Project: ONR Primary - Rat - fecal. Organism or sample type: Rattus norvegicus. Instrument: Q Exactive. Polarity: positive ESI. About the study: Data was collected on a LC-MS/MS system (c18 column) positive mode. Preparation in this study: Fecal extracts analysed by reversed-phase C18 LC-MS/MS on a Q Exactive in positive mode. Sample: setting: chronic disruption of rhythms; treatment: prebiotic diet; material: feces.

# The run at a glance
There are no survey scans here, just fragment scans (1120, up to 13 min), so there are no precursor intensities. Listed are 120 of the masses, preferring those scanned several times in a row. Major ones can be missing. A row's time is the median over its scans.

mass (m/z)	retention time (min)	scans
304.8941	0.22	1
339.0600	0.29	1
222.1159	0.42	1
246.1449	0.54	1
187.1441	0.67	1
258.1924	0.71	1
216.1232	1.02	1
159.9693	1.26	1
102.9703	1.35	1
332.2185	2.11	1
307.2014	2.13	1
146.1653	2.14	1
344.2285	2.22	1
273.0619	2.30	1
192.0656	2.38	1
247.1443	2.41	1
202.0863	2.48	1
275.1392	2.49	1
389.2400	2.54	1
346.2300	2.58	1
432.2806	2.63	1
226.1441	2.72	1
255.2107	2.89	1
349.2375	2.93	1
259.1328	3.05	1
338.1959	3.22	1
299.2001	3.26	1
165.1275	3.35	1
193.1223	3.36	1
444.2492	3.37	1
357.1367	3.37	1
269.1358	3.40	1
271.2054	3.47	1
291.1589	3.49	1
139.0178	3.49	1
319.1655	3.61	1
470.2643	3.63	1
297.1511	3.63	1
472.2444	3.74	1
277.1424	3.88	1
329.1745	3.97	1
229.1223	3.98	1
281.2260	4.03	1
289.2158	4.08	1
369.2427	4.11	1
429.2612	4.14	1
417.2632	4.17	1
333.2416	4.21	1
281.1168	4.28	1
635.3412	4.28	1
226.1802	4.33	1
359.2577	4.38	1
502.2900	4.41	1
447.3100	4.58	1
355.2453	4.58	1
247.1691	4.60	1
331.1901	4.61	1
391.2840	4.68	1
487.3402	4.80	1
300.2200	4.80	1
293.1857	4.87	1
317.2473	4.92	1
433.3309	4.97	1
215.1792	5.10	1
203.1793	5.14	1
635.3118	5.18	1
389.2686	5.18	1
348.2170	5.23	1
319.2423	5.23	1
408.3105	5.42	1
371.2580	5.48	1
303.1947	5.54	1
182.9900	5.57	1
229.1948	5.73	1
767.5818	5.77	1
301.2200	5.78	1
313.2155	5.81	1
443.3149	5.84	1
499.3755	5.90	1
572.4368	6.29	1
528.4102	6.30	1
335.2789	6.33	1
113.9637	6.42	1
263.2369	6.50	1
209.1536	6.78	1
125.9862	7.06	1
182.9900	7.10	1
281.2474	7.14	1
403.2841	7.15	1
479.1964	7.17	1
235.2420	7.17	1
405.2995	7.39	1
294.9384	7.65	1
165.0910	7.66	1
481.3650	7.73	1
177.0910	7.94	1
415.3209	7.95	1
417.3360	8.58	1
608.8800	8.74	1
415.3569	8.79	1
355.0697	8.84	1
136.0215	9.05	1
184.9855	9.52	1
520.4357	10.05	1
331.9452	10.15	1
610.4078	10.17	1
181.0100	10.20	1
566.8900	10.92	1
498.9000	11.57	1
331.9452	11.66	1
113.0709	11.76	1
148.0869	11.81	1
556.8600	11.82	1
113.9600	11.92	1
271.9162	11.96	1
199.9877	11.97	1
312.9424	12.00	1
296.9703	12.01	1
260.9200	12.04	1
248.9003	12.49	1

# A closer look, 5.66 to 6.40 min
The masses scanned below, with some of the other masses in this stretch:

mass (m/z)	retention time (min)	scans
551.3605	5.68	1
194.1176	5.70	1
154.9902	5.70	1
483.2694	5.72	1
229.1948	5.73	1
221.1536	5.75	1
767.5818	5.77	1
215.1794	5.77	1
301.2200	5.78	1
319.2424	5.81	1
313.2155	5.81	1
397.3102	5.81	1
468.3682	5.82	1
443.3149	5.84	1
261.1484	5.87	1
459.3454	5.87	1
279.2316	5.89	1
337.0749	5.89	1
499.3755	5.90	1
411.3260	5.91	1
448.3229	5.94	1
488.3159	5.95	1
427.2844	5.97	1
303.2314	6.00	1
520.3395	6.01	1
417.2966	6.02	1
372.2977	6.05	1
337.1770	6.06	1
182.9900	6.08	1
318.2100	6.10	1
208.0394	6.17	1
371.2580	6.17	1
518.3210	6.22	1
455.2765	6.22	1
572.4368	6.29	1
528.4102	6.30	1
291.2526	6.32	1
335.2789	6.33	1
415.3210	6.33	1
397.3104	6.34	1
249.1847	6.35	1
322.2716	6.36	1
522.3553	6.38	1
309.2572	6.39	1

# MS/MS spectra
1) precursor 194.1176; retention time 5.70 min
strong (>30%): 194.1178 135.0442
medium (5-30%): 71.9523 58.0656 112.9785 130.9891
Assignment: Ion C11H16NO2+, likely [M]+ of C11H16NO2; structure open. Estimated probability 0.81.
Peaks: 58.0656 C3H8N+; 135.0442 C8H7O2+; 194.1178 C11H16NO2+ (precursor)
Ranked candidates for C11H16NO2 [M]+: (4-carboxyphenyl)methyl-trimethylazanium, C[N+](C)(C)Cc1ccc(C(=O)O)cc1, p=0.48; (3-carboxyphenyl)methyl-trimethylazanium, C[N+](C)(C)Cc1cccc(C(=O)O)c1, p=0.03; none of these, p=0.49

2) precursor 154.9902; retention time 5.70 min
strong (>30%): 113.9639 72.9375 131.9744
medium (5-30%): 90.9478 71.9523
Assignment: Reads as inorganic or metal-containing ion. Estimated probability 0.80.

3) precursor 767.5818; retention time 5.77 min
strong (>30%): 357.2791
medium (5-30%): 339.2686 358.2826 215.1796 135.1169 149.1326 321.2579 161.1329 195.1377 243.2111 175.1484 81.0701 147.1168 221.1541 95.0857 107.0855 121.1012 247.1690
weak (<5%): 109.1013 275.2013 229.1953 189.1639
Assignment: Tentatively CC(CCC(=O)OC1CCC2(C)C(CCC3C2CC(O)C2(C)C(C(C)CCC(=O)O)CCC32)C1)C1CCC2C3CCC4CC(O)CCC4(C)C3CC(O)C12C or a related isomer (C48H78O7, [M+H]+). Estimated probability 0.51. Likely class: Steroids and steroid derivatives.
Peaks: 81.0701 C6H9+; 95.0857 C7H11+; 107.0855 C8H11+; 109.1013 C8H13+; 121.1012 C9H13+; 135.1169 C10H15+; 147.1168 C11H15+; 149.1326 C11H17+; 161.1329 C12H17+; 175.1484 C13H19+; 189.1639 C14H21+; 195.1377 C12H19O2+; 215.1796 C16H23+; 221.1541 C14H21O2+; 229.1953 C17H25+; 243.2111 C18H27+; 247.1690 C16H23O2+; 275.2013 C18H27O2+; 321.2579 C24H33+; 339.2686 C24H35O+; 357.2791 C24H37O2+

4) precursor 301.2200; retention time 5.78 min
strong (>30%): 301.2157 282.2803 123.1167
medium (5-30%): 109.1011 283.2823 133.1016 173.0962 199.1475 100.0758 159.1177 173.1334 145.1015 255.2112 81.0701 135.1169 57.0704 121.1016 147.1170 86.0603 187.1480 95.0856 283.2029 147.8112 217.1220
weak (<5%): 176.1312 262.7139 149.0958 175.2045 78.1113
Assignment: Small ions: 123.1167 C9H15+, 109.1011 C8H13+, 100.0758 C5H10NO+, 95.0856 C7H11+, 86.0603 C4H8NO+, 81.0701 C6H9+, 57.0704 C4H9+.

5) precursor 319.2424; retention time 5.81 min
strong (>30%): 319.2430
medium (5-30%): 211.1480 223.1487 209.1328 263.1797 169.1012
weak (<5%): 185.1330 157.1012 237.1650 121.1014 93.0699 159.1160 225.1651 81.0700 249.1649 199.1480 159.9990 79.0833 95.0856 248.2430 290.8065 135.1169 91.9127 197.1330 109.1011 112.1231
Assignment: Ion formula probably C24H31+. Estimated probability 0.72.
Peaks: 81.0700 C6H9+; 93.0699 C7H9+; 95.0856 C7H11+; 109.1011 C8H13+; 121.1014 C9H13+; 135.1169 C10H15+; 157.1012 C12H13+; 159.1160 C12H15+; 169.1012 C13H13+; 185.1330 C14H17+; 197.1330 C15H17+; 199.1480 C15H19+; 209.1328 C16H17+; 211.1480 C16H19+; 223.1487 C17H19+; 237.1650 C18H21+; 249.1649 C19H21+; 263.1797 C20H23+; 319.2430 C24H31+ (precursor)

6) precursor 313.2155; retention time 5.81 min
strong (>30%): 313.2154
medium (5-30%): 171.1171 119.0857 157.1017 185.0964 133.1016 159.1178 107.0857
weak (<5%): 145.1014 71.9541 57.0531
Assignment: Ion C21H29O2+, likely [M+H]+ of C21H28O2; structure open. A better scan would help confirm this. Estimated probability 0.82.
Peaks: 107.0857 C8H11+; 119.0857 C9H11+; 133.1016 C10H13+; 145.1014 C11H13+; 157.1017 C12H13+; 159.1178 C12H15+; 171.1171 C13H15+; 185.0964 C13H13O+; 313.2154 C21H29O2+ (precursor)
Ranked candidates for C21H28O2 [M+H]+: dydrogesterone, CC(=O)C1CCC2C3C=CC4=CC(=O)CCC4(C)C3CCC12C, p=0.40; C#CC1(O)CCC2C3CCC4=CC(O)C=CC4(C)C3CCC21C, p=0.11; COC1=CC2=CCC3C(=CCC4(C)C(=O)C(C)CC34)C2(C)CC1, p=0.09; none of these, p=0.40

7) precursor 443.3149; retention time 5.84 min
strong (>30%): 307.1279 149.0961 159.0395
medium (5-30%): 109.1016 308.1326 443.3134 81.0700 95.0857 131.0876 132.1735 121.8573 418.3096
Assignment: The ion is C28H43O4+. A better scan would help confirm this. Much of the strong signal is not assigned to this ion.

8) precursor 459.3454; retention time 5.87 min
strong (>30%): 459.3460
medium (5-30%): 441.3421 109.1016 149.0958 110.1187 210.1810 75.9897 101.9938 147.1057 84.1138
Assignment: The ion is C29H47O4+. A better scan would help confirm this.

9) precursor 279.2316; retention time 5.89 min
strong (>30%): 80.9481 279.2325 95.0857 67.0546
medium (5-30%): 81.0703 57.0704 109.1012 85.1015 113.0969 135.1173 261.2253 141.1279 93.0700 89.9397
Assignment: Ion formula probably C18H31O2+. Estimated probability 0.86.
Peaks: 57.0704 C4H9+; 67.0546 C5H7+; 81.0703 C6H9+; 85.1015 C6H13+; 93.0700 C7H9+; 95.0857 C7H11+; 109.1012 C8H13+; 113.0969 C7H13O+; 135.1173 C10H15+; 141.1279 C9H17O+; 279.2325 C18H31O2+ (precursor)

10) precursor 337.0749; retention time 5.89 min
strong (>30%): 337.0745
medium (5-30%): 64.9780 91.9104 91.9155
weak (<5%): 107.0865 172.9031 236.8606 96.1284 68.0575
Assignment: Reads as siloxane background ion. A better scan would help confirm this. Estimated probability 0.93.

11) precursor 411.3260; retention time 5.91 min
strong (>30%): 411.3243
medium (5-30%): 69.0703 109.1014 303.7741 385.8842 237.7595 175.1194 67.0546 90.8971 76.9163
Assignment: Ion formula probably C28H43O2+.

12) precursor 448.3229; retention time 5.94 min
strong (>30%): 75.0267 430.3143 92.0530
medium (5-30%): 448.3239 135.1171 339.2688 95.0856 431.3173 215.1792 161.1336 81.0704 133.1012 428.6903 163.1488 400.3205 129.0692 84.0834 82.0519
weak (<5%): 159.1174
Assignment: Ion formula probably C27H46NO2S+. Estimated probability 0.58.
Peaks: 75.0267 C3H7S+; 81.0704 C6H9+; 92.0530 C3H10NS+; 95.0856 C7H11+; 129.0692 C10H9+; 133.1012 C10H13+; 135.1171 C10H15+; 159.1174 C12H15+; 161.1336 C12H17+; 163.1488 C12H19+; 215.1792 C16H23+; 339.2688 C24H35O+; 400.3205 C26H42NO2+; 430.3143 C27H44NOS+; 448.3239 C27H46NO2S+ (precursor)
Ranked candidates for C27H47NO3S [M+H-H2O]+: CSCCNC(=O)CCC(C)C1CCC2C3C(O)CC4CC(O)CCC4(C)C3CCC12C, p=0.41; CSCCNC(=O)CCC(C)C1CCC2C3CCC4CC(O)CCC4(C)C3CC(O)C12C, p=0.05; none of these, p=0.54

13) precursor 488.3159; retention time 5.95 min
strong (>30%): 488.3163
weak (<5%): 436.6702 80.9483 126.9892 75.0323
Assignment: Ion formula probably C27H47NNaO3S+. This ion alone may not settle the call.

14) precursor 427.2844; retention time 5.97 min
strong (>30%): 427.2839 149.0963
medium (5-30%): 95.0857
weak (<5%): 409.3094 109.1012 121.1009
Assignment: Ion formula probably C27H39O4+. Estimated probability 0.73.
Peaks: 95.0857 C7H11+; 109.1012 C8H13+; 121.1009 C9H13+; 149.0963 C10H13O+; 427.2839 C27H39O4+ (precursor)

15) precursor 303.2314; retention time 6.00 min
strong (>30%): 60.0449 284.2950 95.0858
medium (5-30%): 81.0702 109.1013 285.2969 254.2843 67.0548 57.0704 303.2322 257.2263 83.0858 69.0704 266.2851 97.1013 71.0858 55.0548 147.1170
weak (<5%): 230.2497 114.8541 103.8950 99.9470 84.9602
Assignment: Ion formula probably C20H31O2+. Much of the strong signal is not assigned to this ion.

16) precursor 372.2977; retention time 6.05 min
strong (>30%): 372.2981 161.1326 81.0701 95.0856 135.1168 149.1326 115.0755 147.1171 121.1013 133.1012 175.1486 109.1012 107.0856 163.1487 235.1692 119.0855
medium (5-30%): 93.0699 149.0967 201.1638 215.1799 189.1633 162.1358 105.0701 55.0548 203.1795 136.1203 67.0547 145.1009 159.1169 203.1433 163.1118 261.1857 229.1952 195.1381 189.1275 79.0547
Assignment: Ion C25H39O2+, likely [M+H-2H2O]+ of C25H42O4; structure open. Estimated probability 0.72. Likely class: Steroids and steroid derivatives. What was isolated is the M+1 isotope of that ion.

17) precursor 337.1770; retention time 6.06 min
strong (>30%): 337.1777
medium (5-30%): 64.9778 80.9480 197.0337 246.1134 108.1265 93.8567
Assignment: Ion formula probably C18H21N6O+. A better scan would help confirm this.

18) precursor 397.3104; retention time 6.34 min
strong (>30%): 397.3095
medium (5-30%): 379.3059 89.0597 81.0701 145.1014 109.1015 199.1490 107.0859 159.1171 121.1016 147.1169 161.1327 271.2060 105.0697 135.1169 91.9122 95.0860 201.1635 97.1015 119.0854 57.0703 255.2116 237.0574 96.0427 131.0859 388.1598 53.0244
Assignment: Ion formula probably C27H41O2+. Estimated probability 0.67.
Peaks: 57.0703 C4H9+; 81.0701 C6H9+; 95.0860 C7H11+; 97.1015 C7H13+; 105.0697 C8H9+; 107.0859 C8H11+; 109.1015 C8H13+; 119.0854 C9H11+; 121.1016 C9H13+; 131.0859 C10H11+; 135.1169 C10H15+; 145.1014 C11H13+; 147.1169 C11H15+; 159.1171 C12H15+; 161.1327 C12H17+; 199.1490 C15H19+; 201.1635 C15H21+; 255.2116 C19H27+; 271.2060 C19H27O+; 397.3095 C27H41O2+ (precursor)

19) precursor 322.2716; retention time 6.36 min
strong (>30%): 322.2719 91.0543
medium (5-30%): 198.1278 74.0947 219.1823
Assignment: Ion formula probably C18H37NNaO2+. Estimated probability 0.51.
Peaks: 91.0543 C7H7+; 322.2719 C18H37NNaO2+ (precursor)

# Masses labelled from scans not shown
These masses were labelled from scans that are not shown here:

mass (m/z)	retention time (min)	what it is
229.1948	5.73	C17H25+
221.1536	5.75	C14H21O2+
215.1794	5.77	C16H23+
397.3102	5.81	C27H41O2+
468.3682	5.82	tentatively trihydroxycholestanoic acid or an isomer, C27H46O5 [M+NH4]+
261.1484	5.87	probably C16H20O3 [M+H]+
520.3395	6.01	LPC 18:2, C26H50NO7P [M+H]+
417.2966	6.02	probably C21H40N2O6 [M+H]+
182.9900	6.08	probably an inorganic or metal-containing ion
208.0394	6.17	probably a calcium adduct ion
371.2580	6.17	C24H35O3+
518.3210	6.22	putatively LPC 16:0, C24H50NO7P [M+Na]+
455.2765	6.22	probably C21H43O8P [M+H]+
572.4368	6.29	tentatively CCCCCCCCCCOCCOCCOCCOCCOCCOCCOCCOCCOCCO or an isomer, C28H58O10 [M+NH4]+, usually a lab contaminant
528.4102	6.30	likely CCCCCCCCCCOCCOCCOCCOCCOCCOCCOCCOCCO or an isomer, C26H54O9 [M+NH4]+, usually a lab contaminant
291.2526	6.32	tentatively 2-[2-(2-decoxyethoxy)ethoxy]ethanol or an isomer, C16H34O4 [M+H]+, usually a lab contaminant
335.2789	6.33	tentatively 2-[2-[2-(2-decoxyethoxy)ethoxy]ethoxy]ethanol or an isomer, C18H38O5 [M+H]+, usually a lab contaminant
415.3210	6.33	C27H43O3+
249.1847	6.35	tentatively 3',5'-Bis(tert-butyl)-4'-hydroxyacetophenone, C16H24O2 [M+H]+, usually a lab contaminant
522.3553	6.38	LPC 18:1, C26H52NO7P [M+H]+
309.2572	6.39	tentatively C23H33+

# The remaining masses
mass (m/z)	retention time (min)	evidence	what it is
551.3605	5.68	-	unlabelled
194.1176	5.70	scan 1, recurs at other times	probably C11H16NO2 [M]+ (perhaps background, or a peak's tail)
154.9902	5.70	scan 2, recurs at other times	probably an inorganic or metal-containing ion (perhaps background, or a peak's tail)
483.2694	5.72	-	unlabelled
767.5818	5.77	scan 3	tentatively CC(CCC(=O)OC1CCC2(C)C(CCC3C2CC(O)C2(C)C(C(C)CCC(=O)O)CCC32)C1)C1CCC2C3CCC4CC(O)CCC4(C)C3CC(O)C12C or an isomer, C48H78O7 [M+H]+
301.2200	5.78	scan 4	unlabelled
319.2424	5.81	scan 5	tentatively C24H31+
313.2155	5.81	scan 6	probably C21H28O2 [M+H]+
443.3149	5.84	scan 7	probably C28H43O4+ (the spectrum may be mixed)
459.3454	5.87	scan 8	probably C29H47O4+
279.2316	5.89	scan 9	tentatively C18H31O2+
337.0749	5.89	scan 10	probably a siloxane background ion
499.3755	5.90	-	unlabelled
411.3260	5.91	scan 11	tentatively C28H43O2+
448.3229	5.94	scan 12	tentatively C27H46NO2S+
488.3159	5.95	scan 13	tentatively C27H47NNaO3S+
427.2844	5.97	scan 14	tentatively C27H39O4+
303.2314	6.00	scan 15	tentatively C20H31O2+ (the spectrum may be mixed)
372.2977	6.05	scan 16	perhaps an isotope peak of C25H39O2+
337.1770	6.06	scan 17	tentatively C18H21N6O+
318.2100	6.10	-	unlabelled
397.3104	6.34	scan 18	tentatively C27H41O2+
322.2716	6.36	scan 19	tentatively C18H37NNaO2+